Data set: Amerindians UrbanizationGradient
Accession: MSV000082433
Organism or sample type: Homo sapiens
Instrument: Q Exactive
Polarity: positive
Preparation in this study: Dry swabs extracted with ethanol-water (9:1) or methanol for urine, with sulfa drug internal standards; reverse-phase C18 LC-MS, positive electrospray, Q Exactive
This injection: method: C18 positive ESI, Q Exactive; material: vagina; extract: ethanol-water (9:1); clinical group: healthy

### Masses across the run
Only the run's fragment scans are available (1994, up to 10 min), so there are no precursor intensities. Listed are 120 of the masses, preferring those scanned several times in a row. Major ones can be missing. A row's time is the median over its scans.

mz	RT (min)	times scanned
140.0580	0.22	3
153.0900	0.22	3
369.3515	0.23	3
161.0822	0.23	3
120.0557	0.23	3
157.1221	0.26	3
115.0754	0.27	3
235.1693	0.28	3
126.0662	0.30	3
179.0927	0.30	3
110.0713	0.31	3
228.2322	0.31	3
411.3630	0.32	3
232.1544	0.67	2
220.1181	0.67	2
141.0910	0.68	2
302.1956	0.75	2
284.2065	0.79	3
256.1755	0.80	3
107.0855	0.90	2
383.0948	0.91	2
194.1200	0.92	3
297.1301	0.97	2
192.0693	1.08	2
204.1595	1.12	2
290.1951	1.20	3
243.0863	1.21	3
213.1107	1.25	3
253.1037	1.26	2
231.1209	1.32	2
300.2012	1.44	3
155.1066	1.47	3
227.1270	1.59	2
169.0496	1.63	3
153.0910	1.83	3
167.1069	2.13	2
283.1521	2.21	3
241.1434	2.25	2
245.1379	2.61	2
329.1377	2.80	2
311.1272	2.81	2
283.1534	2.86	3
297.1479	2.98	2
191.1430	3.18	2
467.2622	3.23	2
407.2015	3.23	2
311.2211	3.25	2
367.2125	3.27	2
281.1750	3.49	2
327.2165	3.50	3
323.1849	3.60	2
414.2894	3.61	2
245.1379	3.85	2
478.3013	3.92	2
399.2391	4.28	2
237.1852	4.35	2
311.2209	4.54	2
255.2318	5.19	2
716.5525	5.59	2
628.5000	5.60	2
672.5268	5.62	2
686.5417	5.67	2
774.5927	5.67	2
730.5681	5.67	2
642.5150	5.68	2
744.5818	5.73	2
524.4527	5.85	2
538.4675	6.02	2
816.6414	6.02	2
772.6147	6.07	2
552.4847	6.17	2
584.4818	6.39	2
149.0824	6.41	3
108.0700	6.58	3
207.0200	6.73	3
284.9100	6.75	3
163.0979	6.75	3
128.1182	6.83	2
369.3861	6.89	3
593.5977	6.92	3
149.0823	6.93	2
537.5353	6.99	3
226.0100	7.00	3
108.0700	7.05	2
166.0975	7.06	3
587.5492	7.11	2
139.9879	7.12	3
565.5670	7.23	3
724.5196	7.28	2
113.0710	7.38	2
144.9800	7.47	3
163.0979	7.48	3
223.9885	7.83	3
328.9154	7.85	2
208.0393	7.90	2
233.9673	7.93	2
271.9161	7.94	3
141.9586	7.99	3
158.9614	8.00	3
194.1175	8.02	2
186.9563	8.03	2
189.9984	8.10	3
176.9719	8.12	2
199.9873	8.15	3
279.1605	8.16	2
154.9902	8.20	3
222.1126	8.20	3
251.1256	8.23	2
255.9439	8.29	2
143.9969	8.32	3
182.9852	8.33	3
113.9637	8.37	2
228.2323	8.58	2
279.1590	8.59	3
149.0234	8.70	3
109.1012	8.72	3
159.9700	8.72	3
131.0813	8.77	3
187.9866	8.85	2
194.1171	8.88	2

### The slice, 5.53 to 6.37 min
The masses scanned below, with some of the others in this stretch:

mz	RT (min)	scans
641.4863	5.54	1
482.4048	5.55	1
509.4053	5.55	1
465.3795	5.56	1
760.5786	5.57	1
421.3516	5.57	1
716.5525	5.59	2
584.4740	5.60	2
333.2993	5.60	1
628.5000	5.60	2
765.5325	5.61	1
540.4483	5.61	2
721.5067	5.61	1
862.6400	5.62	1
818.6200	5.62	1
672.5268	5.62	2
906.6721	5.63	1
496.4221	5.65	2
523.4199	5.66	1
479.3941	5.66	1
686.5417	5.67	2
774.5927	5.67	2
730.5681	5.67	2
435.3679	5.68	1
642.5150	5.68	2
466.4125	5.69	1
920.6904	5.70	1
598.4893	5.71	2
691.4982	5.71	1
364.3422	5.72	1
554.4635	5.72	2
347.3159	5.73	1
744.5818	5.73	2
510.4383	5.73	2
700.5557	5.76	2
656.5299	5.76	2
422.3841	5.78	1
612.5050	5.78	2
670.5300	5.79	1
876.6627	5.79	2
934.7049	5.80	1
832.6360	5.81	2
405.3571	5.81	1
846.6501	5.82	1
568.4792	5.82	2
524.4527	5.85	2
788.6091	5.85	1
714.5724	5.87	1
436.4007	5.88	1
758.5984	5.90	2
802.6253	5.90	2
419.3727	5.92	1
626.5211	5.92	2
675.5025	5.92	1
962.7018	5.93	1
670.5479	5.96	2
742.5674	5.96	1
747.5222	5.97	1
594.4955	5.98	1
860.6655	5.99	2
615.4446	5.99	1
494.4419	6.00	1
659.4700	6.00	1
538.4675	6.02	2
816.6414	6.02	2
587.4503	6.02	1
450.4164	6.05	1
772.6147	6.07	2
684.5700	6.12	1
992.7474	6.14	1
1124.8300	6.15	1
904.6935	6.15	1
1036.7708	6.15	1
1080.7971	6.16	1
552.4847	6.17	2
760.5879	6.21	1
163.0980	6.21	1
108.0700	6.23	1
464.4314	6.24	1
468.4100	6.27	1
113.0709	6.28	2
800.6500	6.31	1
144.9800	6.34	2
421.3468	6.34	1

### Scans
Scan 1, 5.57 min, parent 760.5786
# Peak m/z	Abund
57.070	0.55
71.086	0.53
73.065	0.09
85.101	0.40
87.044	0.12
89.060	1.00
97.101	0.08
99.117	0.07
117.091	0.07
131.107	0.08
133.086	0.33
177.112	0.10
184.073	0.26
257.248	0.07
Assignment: [M+NH4]+ of C38H78O13; a weak lead is CCCCCCCCCCCCCCOCCOCCOCCOCCOCCOCCOCCOCCOCCOCCOCCOCCO or something close to it. Likely class: Organooxygen compounds.
Fragment ions: m/z 257.248 C16H33O2+; m/z 177.112 C8H17O4+; m/z 133.086 C6H13O3+; m/z 131.107 C7H15O2+; m/z 117.091 C6H13O2+; m/z 99.117 C7H15+; m/z 97.101 C7H13+; m/z 89.060 C4H9O2+; m/z 87.044 C4H7O2+; m/z 85.101 C6H13+; m/z 73.065 C4H9O+; m/z 71.086 C5H11+; m/z 57.070 C4H9+

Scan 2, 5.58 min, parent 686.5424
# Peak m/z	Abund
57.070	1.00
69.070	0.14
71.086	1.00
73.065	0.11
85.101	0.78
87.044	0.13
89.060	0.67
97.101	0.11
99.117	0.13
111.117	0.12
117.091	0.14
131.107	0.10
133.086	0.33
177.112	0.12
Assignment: [M+NH4]+ of C35H72O11; a weak lead is CCCCCCCCCCCCCCCOCCOCCOCCOCCOCCOCCOCCOCCOCCOCCO or something close to it. Likely class: Organooxygen compounds.
Chance of each structure for C35H72O11 [M+NH4]+: CCCCCCCCCCCCCCCOCCOCCOCCOCCOCCOCCOCCOCCOCCOCCO: 0.40; none of these: 0.60
Fragment ions: m/z 177.112 C8H17O4+; m/z 133.086 C6H13O3+; m/z 131.107 C7H15O2+; m/z 117.091 C6H13O2+; m/z 111.117 C8H15+; m/z 99.117 C7H15+; m/z 97.101 C7H13+; m/z 89.060 C4H9O2+; m/z 87.044 C4H7O2+; m/z 85.101 C6H13+; m/z 73.065 C4H9O+; m/z 71.086 C5H11+; m/z 69.070 C5H9+; m/z 57.070 C4H9+

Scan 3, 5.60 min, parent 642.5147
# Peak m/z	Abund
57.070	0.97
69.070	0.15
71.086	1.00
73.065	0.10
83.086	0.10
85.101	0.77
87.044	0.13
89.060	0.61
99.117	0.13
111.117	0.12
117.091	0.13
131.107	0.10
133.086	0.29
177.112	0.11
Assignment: C33H72NO10+; most likely C33H68O10 as [M+NH4]+. No structure assigned. Likely class: Organooxygen compounds.
Fragment ions: m/z 177.112 C8H17O4+; m/z 133.086 C6H13O3+; m/z 131.107 C7H15O2+; m/z 117.091 C6H13O2+; m/z 111.117 C8H15+; m/z 99.117 C7H15+; m/z 89.060 C4H9O2+; m/z 87.044 C4H7O2+; m/z 85.101 C6H13+; m/z 83.086 C6H11+; m/z 73.065 C4H9O+; m/z 71.086 C5H11+; m/z 69.070 C5H9+; m/z 57.070 C4H9+

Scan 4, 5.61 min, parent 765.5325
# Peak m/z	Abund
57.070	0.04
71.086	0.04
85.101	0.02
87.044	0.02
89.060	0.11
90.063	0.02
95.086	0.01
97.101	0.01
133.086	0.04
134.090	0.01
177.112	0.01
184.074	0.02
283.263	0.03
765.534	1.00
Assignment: Elutes with scan 1, and together they fit one molecule, C38H78O13, as [M+NH4]+ there and [M+Na]+ here. So this ion is probably C38H78NaO13+.
Fragment ions: m/z 765.534 C38H78NaO13+ (precursor); m/z 283.263 C18H35O2+; m/z 177.112 C8H17O4+; m/z 133.086 C6H13O3+; m/z 97.101 C7H13+; m/z 95.086 C7H11+; m/z 89.060 C4H9O2+; m/z 87.044 C4H7O2+; m/z 85.101 C6H13+; m/z 71.086 C5H11+; m/z 57.070 C4H9+

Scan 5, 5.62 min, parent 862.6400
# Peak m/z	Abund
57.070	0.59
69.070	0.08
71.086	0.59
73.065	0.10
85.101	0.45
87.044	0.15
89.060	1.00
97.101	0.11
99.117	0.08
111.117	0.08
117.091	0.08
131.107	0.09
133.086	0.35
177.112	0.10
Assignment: C43H92NO15+; most likely C43H88O15 as [M+NH4]+. No structure assigned. Likely class: Organooxygen compounds.
Fragment ions: m/z 177.112 C8H17O4+; m/z 133.086 C6H13O3+; m/z 131.107 C7H15O2+; m/z 117.091 C6H13O2+; m/z 111.117 C8H15+; m/z 99.117 C7H15+; m/z 97.101 C7H13+; m/z 89.060 C4H9O2+; m/z 87.044 C4H7O2+; m/z 85.101 C6H13+; m/z 73.065 C4H9O+; m/z 71.086 C5H11+; m/z 69.070 C5H9+; m/z 57.070 C4H9+

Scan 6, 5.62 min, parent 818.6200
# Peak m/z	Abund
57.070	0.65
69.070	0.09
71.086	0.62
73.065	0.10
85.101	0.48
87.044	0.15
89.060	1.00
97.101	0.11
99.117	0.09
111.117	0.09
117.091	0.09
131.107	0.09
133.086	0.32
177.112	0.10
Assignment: C41H88NO14+; most likely C41H84O14 as [M+NH4]+. No structure assigned. Likely class: Organooxygen compounds.
Chance of each structure for C41H84O14 [M+NH4]+: CCCCCCCCCCCCCCCOCCOCCOCCOCCOCCOCCOCCOCCOCCOCCOCCOCCOCCO: 0.51; none of these: 0.49
Fragment ions: m/z 177.112 C8H17O4+; m/z 133.086 C6H13O3+; m/z 131.107 C7H15O2+; m/z 117.091 C6H13O2+; m/z 111.117 C8H15+; m/z 99.117 C7H15+; m/z 97.101 C7H13+; m/z 89.060 C4H9O2+; m/z 87.044 C4H7O2+; m/z 85.101 C6H13+; m/z 73.065 C4H9O+; m/z 71.086 C5H11+; m/z 69.070 C5H9+; m/z 57.070 C4H9+

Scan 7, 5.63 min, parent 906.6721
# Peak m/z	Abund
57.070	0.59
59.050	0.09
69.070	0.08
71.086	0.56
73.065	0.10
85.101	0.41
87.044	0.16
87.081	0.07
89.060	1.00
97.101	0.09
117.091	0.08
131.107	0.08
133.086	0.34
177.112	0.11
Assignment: C45H96NO16+; most likely C45H92O16 as [M+NH4]+. No structure assigned.
Fragment ions: m/z 177.112 C8H17O4+; m/z 133.086 C6H13O3+; m/z 131.107 C7H15O2+; m/z 117.091 C6H13O2+; m/z 97.101 C7H13+; m/z 89.060 C4H9O2+; m/z 87.081 C5H11O+; m/z 87.044 C4H7O2+; m/z 85.101 C6H13+; m/z 73.065 C4H9O+; m/z 71.086 C5H11+; m/z 69.070 C5H9+; m/z 59.050 C3H7O+; m/z 57.070 C4H9+

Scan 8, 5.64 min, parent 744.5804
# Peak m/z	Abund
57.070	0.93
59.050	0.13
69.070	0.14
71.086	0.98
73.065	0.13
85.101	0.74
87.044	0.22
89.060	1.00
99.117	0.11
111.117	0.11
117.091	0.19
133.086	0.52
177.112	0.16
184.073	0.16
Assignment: C38H82NO12+; most likely C38H78O12 as [M+NH4]+. No structure assigned.
Chance of each structure for C38H78O12 [M+NH4]+: CCCCCCCCCCCCCCCCOCCOCCOCCOCCOCCOCCOCCOCCOCCOCCOCCO: 0.44; none of these: 0.56
Fragment ions: m/z 177.112 C8H17O4+; m/z 133.086 C6H13O3+; m/z 117.091 C6H13O2+; m/z 111.117 C8H15+; m/z 99.117 C7H15+; m/z 89.060 C4H9O2+; m/z 87.044 C4H7O2+; m/z 85.101 C6H13+; m/z 73.065 C4H9O+; m/z 71.086 C5H11+; m/z 69.070 C5H9+; m/z 59.050 C3H7O+; m/z 57.070 C4H9+

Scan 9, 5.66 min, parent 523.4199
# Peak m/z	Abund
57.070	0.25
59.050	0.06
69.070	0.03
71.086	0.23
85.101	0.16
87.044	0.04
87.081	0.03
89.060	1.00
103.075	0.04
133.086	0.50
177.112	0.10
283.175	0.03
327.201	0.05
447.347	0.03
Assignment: C28H59O8+; most likely C28H58O8 as [M+H]+. No structure assigned. Likely class: Organooxygen compounds.
Chance of each structure for C28H58O8 [M+H]+: CCCCCCCCCCCCCCOCCOCCOCCOCCOCCOCCOCCO: 0.48; CCCCCCCCCCCC(C)COCCOCCOCCOCCOCCOCCOCCO (in silico): 0.03; none of these: 0.49
Fragment ions: m/z 327.201 C14H31O8+; m/z 103.075 C5H11O2+; m/z 87.044 C4H7O2+; m/z 85.101 C6H13+; m/z 71.086 C5H11+; m/z 59.050 C3H7O+; m/z 57.070 C4H9+

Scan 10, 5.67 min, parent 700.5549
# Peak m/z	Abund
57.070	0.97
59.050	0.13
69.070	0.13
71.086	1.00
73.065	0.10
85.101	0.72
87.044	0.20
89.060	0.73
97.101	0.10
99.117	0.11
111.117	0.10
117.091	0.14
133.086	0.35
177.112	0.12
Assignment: C36H78NO11+; most likely C36H74O11 as [M+NH4]+. No structure assigned. Likely class: Organooxygen compounds.
Chance of each structure for C36H74O11 [M+NH4]+: CCCCCCCCCCCCCOCCOCCOCCOCCOCCOCCOCCOCCOCCOCCOC(C)C: 0.11; CCCCCCCCCCCCCOCC(C)OCC(C)OCC(C)OCCOCCOCCOCCOCCOCCOCCO: 0.08; CCCCCCCCCCCCCCCCOCCOCCOCCOCCOCCOCCOCCOCCOCCOCCO: 0.05; none of these: 0.76
Fragment ions: m/z 177.112 C8H17O4+; m/z 133.086 C6H13O3+; m/z 117.091 C6H13O2+; m/z 111.117 C8H15+; m/z 99.117 C7H15+; m/z 97.101 C7H13+; m/z 89.060 C4H9O2+; m/z 87.044 C4H7O2+; m/z 85.101 C6H13+; m/z 73.065 C4H9O+; m/z 71.086 C5H11+; m/z 69.070 C5H9+; m/z 59.050 C3H7O+; m/z 57.070 C4H9+

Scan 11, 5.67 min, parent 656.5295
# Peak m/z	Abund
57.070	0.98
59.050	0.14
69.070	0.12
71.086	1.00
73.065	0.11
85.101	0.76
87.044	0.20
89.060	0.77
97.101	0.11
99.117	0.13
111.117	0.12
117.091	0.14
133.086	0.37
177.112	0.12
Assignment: C34H74NO10+; most likely C34H70O10 as [M+NH4]+. No structure assigned. Likely class: Organooxygen compounds.
Chance of each structure for C34H70O10 [M+NH4]+: CCCCCCCCCCCCOCC(C)OCC(C)OCC(C)OCC(C)OCCOCCOCCOCCOCCO: 0.26; CCCCCCCCCCCCCOCC(C)OCC(C)OCC(C)OCCOCCOCCOCCOCCOCCO: 0.06; none of these: 0.68
Fragment ions: m/z 117.091 C6H13O2+; m/z 111.117 C8H15+; m/z 99.117 C7H15+; m/z 97.101 C7H13+; m/z 87.044 C4H7O2+; m/z 85.101 C6H13+; m/z 73.065 C4H9O+; m/z 71.086 C5H11+; m/z 69.070 C5H9+; m/z 59.050 C3H7O+; m/z 57.070 C4H9+

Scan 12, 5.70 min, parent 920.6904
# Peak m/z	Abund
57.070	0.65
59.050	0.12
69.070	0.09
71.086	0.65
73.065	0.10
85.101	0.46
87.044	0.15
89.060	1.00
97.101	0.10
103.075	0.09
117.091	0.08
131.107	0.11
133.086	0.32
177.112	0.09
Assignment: C46H98NO16+; most likely C46H94O16 as [M+NH4]+. No structure assigned. Likely class: Organooxygen compounds.
Fragment ions: m/z 177.112 C8H17O4+; m/z 133.086 C6H13O3+; m/z 131.107 C7H15O2+; m/z 117.091 C6H13O2+; m/z 103.075 C5H11O2+; m/z 97.101 C7H13+; m/z 89.060 C4H9O2+; m/z 87.044 C4H7O2+; m/z 85.101 C6H13+; m/z 73.065 C4H9O+; m/z 71.086 C5H11+; m/z 69.070 C5H9+; m/z 59.050 C3H7O+; m/z 57.070 C4H9+

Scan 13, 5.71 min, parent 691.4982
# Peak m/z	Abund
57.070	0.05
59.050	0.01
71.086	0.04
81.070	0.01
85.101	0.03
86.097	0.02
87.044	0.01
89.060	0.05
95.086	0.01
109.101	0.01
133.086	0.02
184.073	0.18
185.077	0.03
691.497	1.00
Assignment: Appears at about the same time as scan 2, and together they fit one molecule, C35H72O11, as [M+NH4]+ there and [M+Na]+ here. From this scan alone: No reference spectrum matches. Formula: undetermined. Low-mass fragments fit 133.086 C6H13O3+, 109.101 C8H13+, 95.086 C7H11+, 89.060 C4H9O2+, 87.044 C4H7O2+, 86.097 C5H12N+, 85.101 C6H13+, 81.070 C6H9+, 71.086 C5H11+, 59.050 C3H7O+, 57.070 C4H9+. Possible markers: 89.060 (polyethylene glycol unit).

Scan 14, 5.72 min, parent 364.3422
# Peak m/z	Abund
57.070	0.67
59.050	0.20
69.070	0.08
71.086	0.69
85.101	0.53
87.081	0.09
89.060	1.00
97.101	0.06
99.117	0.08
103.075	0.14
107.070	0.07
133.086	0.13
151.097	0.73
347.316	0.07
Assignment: [M+NH4]+ of C20H42O4; a weak lead is 2-[2-(2-tetradecoxyethoxy)ethoxy]ethanol, CCCCCCCCCCCCCCOCCOCCOCCO or something close to it.
Fragment ions: m/z 347.316 C20H43O4+ (NH3 lost); m/z 151.097 C6H15O4+; m/z 107.070 C4H11O3+; m/z 103.075 C5H11O2+; m/z 99.117 C7H15+; m/z 97.101 C7H13+; m/z 87.081 C5H11O+; m/z 85.101 C6H13+; m/z 71.086 C5H11+; m/z 69.070 C5H9+; m/z 59.050 C3H7O+; m/z 57.070 C4H9+

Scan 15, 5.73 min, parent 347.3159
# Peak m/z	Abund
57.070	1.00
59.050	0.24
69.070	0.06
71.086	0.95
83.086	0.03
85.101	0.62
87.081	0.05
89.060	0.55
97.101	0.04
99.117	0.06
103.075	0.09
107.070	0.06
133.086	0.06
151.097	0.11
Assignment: Appears at about the same time as scan 14, and together they fit one molecule, C20H42O4, as [M+NH4]+ there and [M+H]+ here. So this ion is probably C20H43O4+.
Fragment ions: m/z 151.097 C6H15O4+; m/z 107.070 C4H11O3+; m/z 103.075 C5H11O2+; m/z 99.117 C7H15+; m/z 97.101 C7H13+; m/z 87.081 C5H11O+; m/z 85.101 C6H13+; m/z 71.086 C5H11+; m/z 69.070 C5H9+; m/z 59.050 C3H7O+; m/z 57.070 C4H9+

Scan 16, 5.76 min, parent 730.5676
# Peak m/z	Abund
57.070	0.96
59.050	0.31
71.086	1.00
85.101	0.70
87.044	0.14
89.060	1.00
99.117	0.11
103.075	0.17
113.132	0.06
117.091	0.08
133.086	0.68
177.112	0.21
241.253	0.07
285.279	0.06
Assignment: C37H80NO12+; most likely C37H76O12 as [M+NH4]+. No structure assigned. Likely class: Organooxygen compounds.
Chance of each structure for C37H76O12 [M+NH4]+: CCCCCCCCCCCCOCC(C)OCC(C)OCC(C)OCCOCCOCCOCCOCCOCCOCCOCCO (in silico): 0.12; CCCCCCCCCCCCCCCOCCOCCOCCOCCOCCOCCOCCOCCOCCOCCOCCO: 0.06; none of these: 0.82
Fragment ions: m/z 285.279 C18H37O2+; m/z 241.253 C16H33O+; m/z 177.112 C8H17O4+; m/z 133.086 C6H13O3+; m/z 117.091 C6H13O2+; m/z 113.132 C8H17+; m/z 103.075 C5H11O2+; m/z 99.117 C7H15+; m/z 89.060 C4H9O2+; m/z 87.044 C4H7O2+; m/z 85.101 C6H13+; m/z 71.086 C5H11+; m/z 59.050 C3H7O+; m/z 57.070 C4H9+

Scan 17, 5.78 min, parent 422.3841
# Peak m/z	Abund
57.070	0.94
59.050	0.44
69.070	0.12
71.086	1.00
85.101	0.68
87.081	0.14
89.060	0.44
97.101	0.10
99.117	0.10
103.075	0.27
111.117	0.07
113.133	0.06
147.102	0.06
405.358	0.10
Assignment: C23H52NO5+; most likely C23H48O5 as [M+NH4]+. No structure assigned. Likely class: Organooxygen compounds.
Fragment ions: m/z 405.358 C23H49O5+ (NH3 lost); m/z 147.102 C7H15O3+; m/z 113.133 C8H17+; m/z 111.117 C8H15+; m/z 103.075 C5H11O2+; m/z 99.117 C7H15+; m/z 97.101 C7H13+; m/z 87.081 C5H11O+; m/z 85.101 C6H13+; m/z 71.086 C5H11+; m/z 69.070 C5H9+; m/z 59.050 C3H7O+; m/z 57.070 C4H9+

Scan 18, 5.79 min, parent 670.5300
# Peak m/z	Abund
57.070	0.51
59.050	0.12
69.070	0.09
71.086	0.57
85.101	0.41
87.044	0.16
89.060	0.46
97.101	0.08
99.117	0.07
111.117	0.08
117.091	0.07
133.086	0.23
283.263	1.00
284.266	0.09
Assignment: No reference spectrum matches. Formula: undetermined. Low-mass fragments fit 111.117 C8H15+, 99.117 C7H15+, 97.101 C7H13+, 89.060 C4H9O2+, 87.044 C4H7O2+, 85.101 C6H13+, 71.086 C5H11+, 69.070 C5H9+, 59.050 C3H7O+, 57.070 C4H9+. Possible markers: 89.060 (polyethylene glycol unit).

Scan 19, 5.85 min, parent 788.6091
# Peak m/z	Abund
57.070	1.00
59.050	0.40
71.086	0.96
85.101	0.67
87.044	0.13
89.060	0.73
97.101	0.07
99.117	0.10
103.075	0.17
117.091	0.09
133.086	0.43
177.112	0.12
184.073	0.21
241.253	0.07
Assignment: C40H86NO13+; most likely C40H82O13 as [M+NH4]+. No structure assigned. Likely class: Organooxygen compounds.
Chance of each structure for C40H82O13 [M+NH4]+: CCCCCCCCCCCCOCC(C)OCC(C)OCC(C)OCC(C)OCCOCCOCCOCCOCCOCCOCCOCCO (in silico): 0.17; CCCCCCCCCCCCCCCCOCCOCCOCCOCCOCCOCCOCCOCCOCCOCCOCCOCCO: 0.03; none of these: 0.80
Fragment ions: m/z 241.253 C16H33O+; m/z 177.112 C8H17O4+; m/z 133.086 C6H13O3+; m/z 117.091 C6H13O2+; m/z 103.075 C5H11O2+; m/z 99.117 C7H15+; m/z 97.101 C7H13+; m/z 89.060 C4H9O2+; m/z 87.044 C4H7O2+; m/z 85.101 C6H13+; m/z 71.086 C5H11+; m/z 59.050 C3H7O+; m/z 57.070 C4H9+

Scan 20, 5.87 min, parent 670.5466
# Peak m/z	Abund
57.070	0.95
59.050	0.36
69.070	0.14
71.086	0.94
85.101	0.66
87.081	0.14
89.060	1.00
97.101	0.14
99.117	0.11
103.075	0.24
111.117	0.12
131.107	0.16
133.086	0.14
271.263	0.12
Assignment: C35H76NO10+; most likely C35H72O10 as [M+NH4]+. No structure assigned. Likely class: Organooxygen compounds.
Chance of each structure for C35H72O10 [M+NH4]+: CCCCCCCCCCCCOCC(C)OCC(C)OCC(C)OCC(C)OCC(C)OCCOCCOCCOCCO: 0.49; none of these: 0.51
Fragment ions: m/z 271.263 C17H35O2+; m/z 131.107 C7H15O2+; m/z 111.117 C8H15+; m/z 103.075 C5H11O2+; m/z 99.117 C7H15+; m/z 97.101 C7H13+; m/z 87.081 C5H11O+; m/z 85.101 C6H13+; m/z 71.086 C5H11+; m/z 69.070 C5H9+; m/z 59.050 C3H7O+; m/z 57.070 C4H9+

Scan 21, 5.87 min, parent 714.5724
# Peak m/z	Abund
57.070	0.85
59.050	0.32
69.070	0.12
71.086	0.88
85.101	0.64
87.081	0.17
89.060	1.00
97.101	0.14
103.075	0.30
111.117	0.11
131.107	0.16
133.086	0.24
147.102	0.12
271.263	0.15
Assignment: C37H80NO11+; most likely C37H76O11 as [M+NH4]+. No structure assigned. Likely class: Organooxygen compounds.
Fragment ions: m/z 271.263 C17H35O2+; m/z 147.102 C7H15O3+; m/z 131.107 C7H15O2+; m/z 111.117 C8H15+; m/z 103.075 C5H11O2+; m/z 97.101 C7H13+; m/z 87.081 C5H11O+; m/z 85.101 C6H13+; m/z 71.086 C5H11+; m/z 69.070 C5H9+; m/z 59.050 C3H7O+; m/z 57.070 C4H9+

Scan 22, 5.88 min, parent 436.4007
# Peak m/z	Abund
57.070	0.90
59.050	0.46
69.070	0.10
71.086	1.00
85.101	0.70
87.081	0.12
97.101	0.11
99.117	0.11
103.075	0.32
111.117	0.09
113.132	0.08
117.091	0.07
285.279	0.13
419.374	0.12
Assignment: [M+NH4]+ of C24H50O5; a weak lead is CCCCCCCCCCCCOCC(C)OCC(C)OCC(C)OCC(C)O or something close to it.
Fragment ions: m/z 419.374 C24H51O5+ (NH3 lost); m/z 117.091 C6H13O2+; m/z 113.132 C8H17+; m/z 111.117 C8H15+; m/z 103.075 C5H11O2+; m/z 99.117 C7H15+; m/z 97.101 C7H13+; m/z 87.081 C5H11O+; m/z 85.101 C6H13+; m/z 71.086 C5H11+; m/z 69.070 C5H9+; m/z 59.050 C3H7O+; m/z 57.070 C4H9+

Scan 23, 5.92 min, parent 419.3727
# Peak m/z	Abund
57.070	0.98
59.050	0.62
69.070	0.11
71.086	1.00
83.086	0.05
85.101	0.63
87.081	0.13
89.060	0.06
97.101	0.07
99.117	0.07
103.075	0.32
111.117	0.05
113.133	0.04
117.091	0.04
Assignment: Comes out with scan 22, and the two masses fit one molecule, C24H50O5, as [M+NH4]+ there and [M+H]+ here. That would make the ion C24H51O5+.
Chance of each structure for C24H50O5 [M+H]+: CCCCCCCCCCCCOCC(C)OCC(C)OCC(C)OCC(C)O: 0.09; CCCCCCCCCCCCCOCC(C)OCC(C)OCC(C)OCCO (in silico): 0.03; none of these: 0.88
Fragment ions: m/z 117.091 C6H13O2+; m/z 111.117 C8H15+; m/z 103.075 C5H11O2+; m/z 99.117 C7H15+; m/z 97.101 C7H13+; m/z 87.081 C5H11O+; m/z 85.101 C6H13+; m/z 83.086 C6H11+; m/z 71.086 C5H11+; m/z 69.070 C5H9+; m/z 59.050 C3H7O+; m/z 57.070 C4H9+

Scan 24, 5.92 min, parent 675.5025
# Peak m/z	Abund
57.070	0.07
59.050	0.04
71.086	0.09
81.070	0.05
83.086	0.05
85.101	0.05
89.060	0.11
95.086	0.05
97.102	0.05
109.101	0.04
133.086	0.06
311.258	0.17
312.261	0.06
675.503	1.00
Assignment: Appears at about the same time as scan 20, and together they fit one molecule, C35H72O10, as [M+NH4]+ there and [M+Na]+ here. So this ion is probably C35H72NaO10+.
Fragment ions: m/z 675.503 C35H72NaO10+ (precursor); m/z 109.101 C8H13+; m/z 97.102 C7H13+; m/z 95.086 C7H11+; m/z 85.101 C6H13+; m/z 83.086 C6H11+; m/z 81.070 C6H9+; m/z 71.086 C5H11+; m/z 59.050 C3H7O+; m/z 57.070 C4H9+

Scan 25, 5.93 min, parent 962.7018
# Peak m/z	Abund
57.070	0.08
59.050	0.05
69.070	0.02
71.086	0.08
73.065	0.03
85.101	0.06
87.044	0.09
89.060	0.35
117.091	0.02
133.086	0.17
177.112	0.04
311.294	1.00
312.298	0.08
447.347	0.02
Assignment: C48H100NO17+; most likely C48H96O17 as [M+NH4]+. No structure assigned.
Chance of each structure for C48H96O17 [M+NH4]+: CCCCCCCCCCCCCCCCCC(=O)OCCOCCOCCOCCOCCOCCOCCOCCOCCOCCOCCOCCOCCOCCOCCO (in silico): 0.20; none of these: 0.80
Fragment ions: m/z 311.294 C20H39O2+; m/z 177.112 C8H17O4+; m/z 133.086 C6H13O3+; m/z 89.060 C4H9O2+; m/z 87.044 C4H7O2+; m/z 85.101 C6H13+; m/z 71.086 C5H11+; m/z 59.050 C3H7O+; m/z 57.070 C4H9+

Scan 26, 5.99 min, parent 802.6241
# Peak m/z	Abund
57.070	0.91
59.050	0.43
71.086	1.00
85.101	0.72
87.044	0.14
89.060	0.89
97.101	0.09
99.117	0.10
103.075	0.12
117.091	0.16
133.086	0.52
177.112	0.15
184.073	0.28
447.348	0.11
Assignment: C41H88NO13+; most likely C41H84O13 as [M+NH4]+. No structure assigned. Likely class: Organooxygen compounds.
Chance of each structure for C41H84O13 [M+NH4]+: CCCCCCCCCCCCOCC(C)OCC(C)OCC(C)OCC(C)OCC(C)OCCOCCOCCOCCOCCOCCOCCO (in silico): 0.14; none of these: 0.86
Fragment ions: m/z 177.112 C8H17O4+; m/z 133.086 C6H13O3+; m/z 117.091 C6H13O2+; m/z 103.075 C5H11O2+; m/z 99.117 C7H15+; m/z 97.101 C7H13+; m/z 89.060 C4H9O2+; m/z 87.044 C4H7O2+; m/z 85.101 C6H13+; m/z 71.086 C5H11+; m/z 59.050 C3H7O+; m/z 57.070 C4H9+

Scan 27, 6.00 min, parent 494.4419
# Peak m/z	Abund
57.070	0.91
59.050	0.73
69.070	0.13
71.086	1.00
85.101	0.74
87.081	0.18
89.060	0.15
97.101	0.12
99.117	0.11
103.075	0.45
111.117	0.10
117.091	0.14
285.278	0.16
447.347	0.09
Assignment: C27H60NO6+; most likely C27H56O6 as [M+NH4]+. No structure assigned. Likely class: Organooxygen compounds.
Chance of each structure for C27H56O6 [M+NH4]+: CCCCCCCCCCCCOCC(C)OCC(C)OCC(C)OCC(C)OCC(C)O (in silico): 0.19; CCCCCCCCCCCCOC(C)COC(C)COC(C)COC(C)COC(C)CO: 0.12; none of these: 0.69
Fragment ions: m/z 117.091 C6H13O2+; m/z 111.117 C8H15+; m/z 103.075 C5H11O2+; m/z 99.117 C7H15+; m/z 97.101 C7H13+; m/z 87.081 C5H11O+; m/z 85.101 C6H13+; m/z 71.086 C5H11+; m/z 69.070 C5H9+; m/z 59.050 C3H7O+; m/z 57.070 C4H9+

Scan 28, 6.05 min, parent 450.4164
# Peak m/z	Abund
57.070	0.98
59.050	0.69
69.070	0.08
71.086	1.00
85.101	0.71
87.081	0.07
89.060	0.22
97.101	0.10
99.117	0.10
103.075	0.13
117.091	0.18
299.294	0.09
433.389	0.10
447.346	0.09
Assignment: C25H56NO5+; most likely C25H52O5 as [M+NH4]+. No structure assigned.
Chance of each structure for C25H52O5 [M+NH4]+: CCCCCCCCCCCCCOCC(C)OCC(C)OCC(C)OCC(C)O (in silico): 0.19; none of these: 0.81
Fragment ions: m/z 433.389 C25H53O5+ (NH3 lost); m/z 117.091 C6H13O2+; m/z 103.075 C5H11O2+; m/z 99.117 C7H15+; m/z 97.101 C7H13+; m/z 87.081 C5H11O+; m/z 85.101 C6H13+; m/z 71.086 C5H11+; m/z 69.070 C5H9+; m/z 59.050 C3H7O+; m/z 57.070 C4H9+

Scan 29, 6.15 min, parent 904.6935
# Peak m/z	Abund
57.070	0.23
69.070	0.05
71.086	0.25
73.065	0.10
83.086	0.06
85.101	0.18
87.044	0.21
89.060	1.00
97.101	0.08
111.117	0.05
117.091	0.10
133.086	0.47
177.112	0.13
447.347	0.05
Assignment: C46H98NO15+; most likely C46H94O15 as [M+NH4]+. No structure assigned.
Chance of each structure for C46H94O15 [M+NH4]+: CCCCCCCCCCCCCCCCCCOCCOCCOCCOCCOCCOCCOCCOCCOCCOCCOCCOCCOCCOCCO: 0.49; none of these: 0.51
Fragment ions: m/z 447.347 C28H47O4+; m/z 177.112 C8H17O4+; m/z 133.086 C6H13O3+; m/z 117.091 C6H13O2+; m/z 111.117 C8H15+; m/z 97.101 C7H13+; m/z 89.060 C4H9O2+; m/z 87.044 C4H7O2+; m/z 85.101 C6H13+; m/z 83.086 C6H11+; m/z 73.065 C4H9O+; m/z 71.086 C5H11+; m/z 69.070 C5H9+; m/z 57.070 C4H9+

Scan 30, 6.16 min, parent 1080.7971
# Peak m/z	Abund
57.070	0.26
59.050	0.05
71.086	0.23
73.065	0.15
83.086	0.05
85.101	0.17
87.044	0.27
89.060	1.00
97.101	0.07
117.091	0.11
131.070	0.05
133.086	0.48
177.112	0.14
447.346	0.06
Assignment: C54H114NO19+; most likely C54H110O19 as [M+NH4]+. No structure assigned. Likely class: Organooxygen compounds.
Chance of each structure for C54H110O19 [M+NH4]+: CCCCCCCCCCCCCCCCCCOCCOCCOCCOCCOCCOCCOCCOCCOCCOCCOCCOCCOCCOCCOCCOCCOCCOCCO: 0.44; none of these: 0.56
Fragment ions: m/z 447.346 C28H47O4+; m/z 177.112 C8H17O4+; m/z 133.086 C6H13O3+; m/z 131.070 C6H11O3+; m/z 117.091 C6H13O2+; m/z 97.101 C7H13+; m/z 89.060 C4H9O2+; m/z 87.044 C4H7O2+; m/z 85.101 C6H13+; m/z 83.086 C6H11+; m/z 73.065 C4H9O+; m/z 71.086 C5H11+; m/z 59.050 C3H7O+; m/z 57.070 C4H9+

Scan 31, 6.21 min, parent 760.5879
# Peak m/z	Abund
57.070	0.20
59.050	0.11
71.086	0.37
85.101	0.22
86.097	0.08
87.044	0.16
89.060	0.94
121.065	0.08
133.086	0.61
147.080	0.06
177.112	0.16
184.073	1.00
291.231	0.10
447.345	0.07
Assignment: PC 34:1, C42H82NO8P, [M+H]+; phosphatidylcholine by its class-specific fragments.
Fragment ions: m/z 291.231 C19H31O2+; m/z 184.073 C5H15NO4P+; m/z 147.080 C10H11O+; m/z 121.065 C8H9O+; m/z 87.044 C4H7O2+; m/z 86.097 C5H12N+; m/z 85.101 C6H13+; m/z 71.086 C5H11+; m/z 59.050 C3H7O+; m/z 57.070 C4H9+

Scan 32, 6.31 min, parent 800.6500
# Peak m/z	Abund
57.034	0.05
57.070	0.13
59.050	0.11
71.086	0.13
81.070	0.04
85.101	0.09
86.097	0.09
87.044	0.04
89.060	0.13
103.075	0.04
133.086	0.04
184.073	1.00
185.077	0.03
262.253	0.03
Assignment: Lipid: PC O-38:2 (C46H90NO7P, [M+H]+). Sum composition; the individual chains are not resolved.
Fragment ions: m/z 184.073 C5H15NO4P+; m/z 103.075 C5H11O2+; m/z 86.097 C5H12N+; m/z 85.101 C6H13+; m/z 81.070 C6H9+; m/z 71.086 C5H11+; m/z 59.050 C3H7O+; m/z 57.070 C4H9+; m/z 57.034 C3H5O+

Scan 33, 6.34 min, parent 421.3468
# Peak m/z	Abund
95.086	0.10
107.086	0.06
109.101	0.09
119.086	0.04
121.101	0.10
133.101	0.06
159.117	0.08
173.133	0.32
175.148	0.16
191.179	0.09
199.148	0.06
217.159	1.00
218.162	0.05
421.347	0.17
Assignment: Composition C30H45O+; not identified further.
Fragment ions: m/z 421.347 C30H45O+ (precursor); m/z 217.159 C15H21O+; m/z 199.148 C15H19+; m/z 191.179 C14H23+; m/z 175.148 C13H19+; m/z 173.133 C13H17+; m/z 159.117 C12H15+; m/z 133.101 C10H13+; m/z 121.101 C9H13+; m/z 119.086 C9H11+; m/z 109.101 C8H13+; m/z 107.086 C8H11+; m/z 95.086 C7H11+

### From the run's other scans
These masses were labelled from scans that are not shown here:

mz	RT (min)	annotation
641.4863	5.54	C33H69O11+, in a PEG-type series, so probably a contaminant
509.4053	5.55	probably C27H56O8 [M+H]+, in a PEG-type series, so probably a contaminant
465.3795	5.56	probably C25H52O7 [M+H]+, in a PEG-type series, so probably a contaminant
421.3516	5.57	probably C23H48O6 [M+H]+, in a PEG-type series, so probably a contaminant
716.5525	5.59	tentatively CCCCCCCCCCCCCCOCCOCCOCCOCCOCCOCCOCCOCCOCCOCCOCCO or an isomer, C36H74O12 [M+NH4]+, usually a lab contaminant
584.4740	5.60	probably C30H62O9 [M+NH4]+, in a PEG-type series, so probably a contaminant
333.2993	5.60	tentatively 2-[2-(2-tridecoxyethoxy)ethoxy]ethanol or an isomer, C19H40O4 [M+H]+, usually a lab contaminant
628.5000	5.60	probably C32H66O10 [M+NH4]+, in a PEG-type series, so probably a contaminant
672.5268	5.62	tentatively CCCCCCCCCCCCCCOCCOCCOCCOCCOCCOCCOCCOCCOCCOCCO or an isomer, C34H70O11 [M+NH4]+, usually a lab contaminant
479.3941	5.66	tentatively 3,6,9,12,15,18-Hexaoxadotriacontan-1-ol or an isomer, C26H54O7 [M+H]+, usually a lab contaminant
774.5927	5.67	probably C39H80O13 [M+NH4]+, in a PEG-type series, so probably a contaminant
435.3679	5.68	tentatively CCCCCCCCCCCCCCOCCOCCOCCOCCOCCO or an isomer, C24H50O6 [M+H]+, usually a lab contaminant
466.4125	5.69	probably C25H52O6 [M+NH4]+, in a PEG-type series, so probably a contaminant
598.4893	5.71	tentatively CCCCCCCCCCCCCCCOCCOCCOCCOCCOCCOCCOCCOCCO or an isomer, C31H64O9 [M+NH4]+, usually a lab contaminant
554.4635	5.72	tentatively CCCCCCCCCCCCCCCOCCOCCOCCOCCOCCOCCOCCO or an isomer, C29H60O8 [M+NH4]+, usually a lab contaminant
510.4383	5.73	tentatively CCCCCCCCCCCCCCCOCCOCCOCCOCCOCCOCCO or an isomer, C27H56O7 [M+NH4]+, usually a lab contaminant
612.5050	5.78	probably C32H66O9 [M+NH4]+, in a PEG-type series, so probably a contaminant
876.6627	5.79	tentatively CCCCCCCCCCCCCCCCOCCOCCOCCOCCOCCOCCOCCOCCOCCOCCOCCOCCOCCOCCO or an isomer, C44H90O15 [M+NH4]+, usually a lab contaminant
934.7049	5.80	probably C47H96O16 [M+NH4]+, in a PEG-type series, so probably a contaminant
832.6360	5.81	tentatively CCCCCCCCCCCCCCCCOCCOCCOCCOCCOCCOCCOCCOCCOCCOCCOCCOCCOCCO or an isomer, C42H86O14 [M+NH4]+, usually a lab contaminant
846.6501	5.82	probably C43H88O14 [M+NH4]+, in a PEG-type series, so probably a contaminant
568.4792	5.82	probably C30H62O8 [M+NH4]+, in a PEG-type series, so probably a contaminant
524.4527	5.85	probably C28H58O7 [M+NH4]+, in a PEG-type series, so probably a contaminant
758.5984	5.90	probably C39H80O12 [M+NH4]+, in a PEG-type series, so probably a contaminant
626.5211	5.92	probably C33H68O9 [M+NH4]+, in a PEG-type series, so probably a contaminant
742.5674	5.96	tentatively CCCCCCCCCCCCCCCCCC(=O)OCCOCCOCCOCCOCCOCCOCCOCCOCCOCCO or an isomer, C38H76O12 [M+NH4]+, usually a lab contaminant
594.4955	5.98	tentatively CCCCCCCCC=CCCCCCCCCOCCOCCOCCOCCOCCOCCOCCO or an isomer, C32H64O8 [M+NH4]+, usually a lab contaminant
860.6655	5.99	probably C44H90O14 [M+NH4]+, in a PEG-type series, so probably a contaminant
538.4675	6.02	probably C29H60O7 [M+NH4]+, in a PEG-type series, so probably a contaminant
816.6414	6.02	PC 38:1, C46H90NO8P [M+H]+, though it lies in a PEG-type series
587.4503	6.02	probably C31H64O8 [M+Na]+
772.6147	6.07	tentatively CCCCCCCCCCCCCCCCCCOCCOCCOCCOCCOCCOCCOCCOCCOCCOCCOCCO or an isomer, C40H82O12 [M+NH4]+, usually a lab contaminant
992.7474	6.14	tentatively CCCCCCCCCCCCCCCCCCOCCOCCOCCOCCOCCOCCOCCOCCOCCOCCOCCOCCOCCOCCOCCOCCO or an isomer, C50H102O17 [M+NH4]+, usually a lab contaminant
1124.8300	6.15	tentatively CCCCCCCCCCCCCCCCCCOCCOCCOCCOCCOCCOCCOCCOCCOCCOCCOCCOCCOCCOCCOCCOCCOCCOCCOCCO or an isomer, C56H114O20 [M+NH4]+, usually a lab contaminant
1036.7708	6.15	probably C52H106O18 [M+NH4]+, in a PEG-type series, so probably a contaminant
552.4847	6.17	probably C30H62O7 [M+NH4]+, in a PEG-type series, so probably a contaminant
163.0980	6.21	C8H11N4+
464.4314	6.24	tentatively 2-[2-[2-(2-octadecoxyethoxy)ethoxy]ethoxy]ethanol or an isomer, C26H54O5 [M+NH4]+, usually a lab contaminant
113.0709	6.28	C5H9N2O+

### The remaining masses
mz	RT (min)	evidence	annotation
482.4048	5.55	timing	probably [M+NH4]+ of the molecule that gives 465.3795 (C25H52O7), in a PEG-type series, so probably a contaminant
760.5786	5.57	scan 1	tentatively CCCCCCCCCCCCCCOCCOCCOCCOCCOCCOCCOCCOCCOCCOCCOCCOCCO or an isomer, C38H78O13 [M+NH4]+, usually a lab contaminant
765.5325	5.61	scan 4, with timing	probably [M+Na]+ of the molecule that gives 760.5786 (C38H78O13), usually a lab contaminant
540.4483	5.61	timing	probably [M+NH4]+ of the molecule that gives 523.4199 (C28H58O8), in a PEG-type series, so probably a contaminant
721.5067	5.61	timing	probably [M+Na]+ of the molecule that gives 716.5525 (C36H74O12), usually a lab contaminant
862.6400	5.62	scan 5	probably C43H88O15 [M+NH4]+, in a PEG-type series, so probably a contaminant
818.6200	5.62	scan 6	probably C41H84O14 [M+NH4]+, in a PEG-type series, so probably a contaminant
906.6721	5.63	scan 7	probably C45H92O16 [M+NH4]+, in a PEG-type series, so probably a contaminant
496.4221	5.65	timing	probably [M+NH4]+ of the molecule that gives 479.3941 (tentatively 3,6,9,12,15,18-Hexaoxadotriacontan-1-ol or an isomer), usually a lab contaminant
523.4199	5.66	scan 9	probably C28H58O8 [M+H]+, in a PEG-type series, so probably a contaminant
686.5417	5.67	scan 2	tentatively CCCCCCCCCCCCCCCOCCOCCOCCOCCOCCOCCOCCOCCOCCOCCO or an isomer, C35H72O11 [M+NH4]+, usually a lab contaminant
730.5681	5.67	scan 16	probably C37H76O12 [M+NH4]+, in a PEG-type series, so probably a contaminant
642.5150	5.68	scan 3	probably C33H68O10 [M+NH4]+, in a PEG-type series, so probably a contaminant
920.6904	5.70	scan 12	probably C46H94O16 [M+NH4]+, in a PEG-type series, so probably a contaminant
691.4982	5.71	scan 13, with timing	probably [M+Na]+ of the molecule that gives 686.5417 (C35H72O11), usually a lab contaminant
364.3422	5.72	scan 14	tentatively 2-[2-(2-tetradecoxyethoxy)ethoxy]ethanol or an isomer, C20H42O4 [M+NH4]+, usually a lab contaminant
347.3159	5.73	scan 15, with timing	probably [M+H]+ of the molecule that gives 364.3422 (tentatively 2-[2-(2-tetradecoxyethoxy)ethoxy]ethanol or an isomer), usually a lab contaminant
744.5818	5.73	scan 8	probably C38H78O12 [M+NH4]+, in a PEG-type series, so probably a contaminant
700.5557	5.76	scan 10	probably C36H74O11 [M+NH4]+, in a PEG-type series, so probably a contaminant
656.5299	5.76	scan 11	probably C34H70O10 [M+NH4]+, in a PEG-type series, so probably a contaminant
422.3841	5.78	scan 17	probably C23H48O5 [M+NH4]+, in a PEG-type series, so probably a contaminant
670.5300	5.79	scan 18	no label
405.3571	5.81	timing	probably [M+H]+ of the molecule that gives 422.3841 (C23H48O5), in a PEG-type series, so probably a contaminant
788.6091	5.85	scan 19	probably C40H82O13 [M+NH4]+, in a PEG-type series, so probably a contaminant
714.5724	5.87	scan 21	probably C37H76O11 [M+NH4]+, in a PEG-type series, so probably a contaminant
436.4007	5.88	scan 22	tentatively CCCCCCCCCCCCOCC(C)OCC(C)OCC(C)OCC(C)O or an isomer, C24H50O5 [M+NH4]+, usually a lab contaminant
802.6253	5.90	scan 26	probably C41H84O13 [M+NH4]+, in a PEG-type series, so probably a contaminant
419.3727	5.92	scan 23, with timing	probably [M+H]+ of the molecule that gives 436.4007 (tentatively CCCCCCCCCCCCOCC(C)OCC(C)OCC(C)OCC(C)O or an isomer), usually a lab contaminant
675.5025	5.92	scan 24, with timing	probably [M+Na]+ of the molecule that gives 670.5479 (C35H72O10), in a PEG-type series, so probably a contaminant
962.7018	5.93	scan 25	probably C48H96O17 [M+NH4]+
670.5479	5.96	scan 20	probably C35H72O10 [M+NH4]+, in a PEG-type series, so probably a contaminant
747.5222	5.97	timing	probably [M+Na]+ of the molecule that gives 742.5674 (C38H76O12), usually a lab contaminant
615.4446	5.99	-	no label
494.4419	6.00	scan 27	probably C27H56O6 [M+NH4]+, in a PEG-type series, so probably a contaminant
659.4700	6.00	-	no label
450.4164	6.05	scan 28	probably C25H52O5 [M+NH4]+, in a PEG-type series, so probably a contaminant
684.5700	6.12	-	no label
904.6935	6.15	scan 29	probably C46H94O15 [M+NH4]+, in a PEG-type series, so probably a contaminant
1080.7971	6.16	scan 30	probably C54H110O19 [M+NH4]+, in a PEG-type series, so probably a contaminant
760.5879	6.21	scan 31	PC 34:1, C42H82NO8P [M+H]+
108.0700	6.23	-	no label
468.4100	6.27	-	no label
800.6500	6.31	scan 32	PC O-38:2, C46H90NO7P [M+H]+
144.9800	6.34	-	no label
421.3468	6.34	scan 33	C30H45O+

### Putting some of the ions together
- At 5.56 min, 2 masses probably come from one molecule, C25H52O7, in a PEG-type series, so probably a contaminant: 465.3795 [M+H]+ and 482.4048 [M+NH4]+.
- At 5.57 min, 2 masses probably come from one molecule, tentatively CCCCCCCCCCCCCCOCCOCCOCCOCCOCCOCCOCCOCCOCCOCCOCCOCCO or an isomer (C38H78O13), usually a lab contaminant: 760.5786 [M+NH4]+ and 765.5325 [M+Na]+.
- At 5.59 min, 2 masses probably come from one molecule, tentatively CCCCCCCCCCCCCCOCCOCCOCCOCCOCCOCCOCCOCCOCCOCCOCCO or an isomer (C36H74O12), usually a lab contaminant: 716.5525 [M+NH4]+ and 721.5067 [M+Na]+.
- At 5.66 min, 2 masses probably come from one molecule, C28H58O8, in a PEG-type series, so probably a contaminant: 523.4199 [M+H]+ and 540.4483 [M+NH4]+.
- At 5.66 min, 2 masses probably come from one molecule, tentatively 3,6,9,12,15,18-Hexaoxadotriacontan-1-ol or an isomer (C26H54O7), usually a lab contaminant: 479.3941 [M+H]+ and 496.4221 [M+NH4]+.
- At 5.67 min, 2 masses probably come from one molecule, tentatively CCCCCCCCCCCCCCCOCCOCCOCCOCCOCCOCCOCCOCCOCCOCCO or an isomer (C35H72O11), usually a lab contaminant: 686.5417 [M+NH4]+ and 691.4982 [M+Na]+.
- At 5.72 min, 2 masses probably come from one molecule, tentatively 2-[2-(2-tetradecoxyethoxy)ethoxy]ethanol or an isomer (C20H42O4), usually a lab contaminant: 364.3422 [M+NH4]+ and 347.3159 [M+H]+.
- At 5.78 min, 2 masses probably come from one molecule, C23H48O5, in a PEG-type series, so probably a contaminant: 422.3841 [M+NH4]+ and 405.3571 [M+H]+.
- At 5.88 min, 2 masses probably come from one molecule, tentatively CCCCCCCCCCCCOCC(C)OCC(C)OCC(C)OCC(C)O or an isomer (C24H50O5), usually a lab contaminant: 436.4007 [M+NH4]+ and 419.3727 [M+H]+.
- At 5.96 min, 2 masses probably come from one molecule, C35H72O10, in a PEG-type series, so probably a contaminant: 670.5479 [M+NH4]+ and 675.5025 [M+Na]+.
- At 5.96 min, 2 masses probably come from one molecule, tentatively CCCCCCCCCCCCCCCCCC(=O)OCCOCCOCCOCCOCCOCCOCCOCCOCCOCCO or an isomer (C38H76O12), usually a lab contaminant: 742.5674 [M+NH4]+ and 747.5222 [M+Na]+.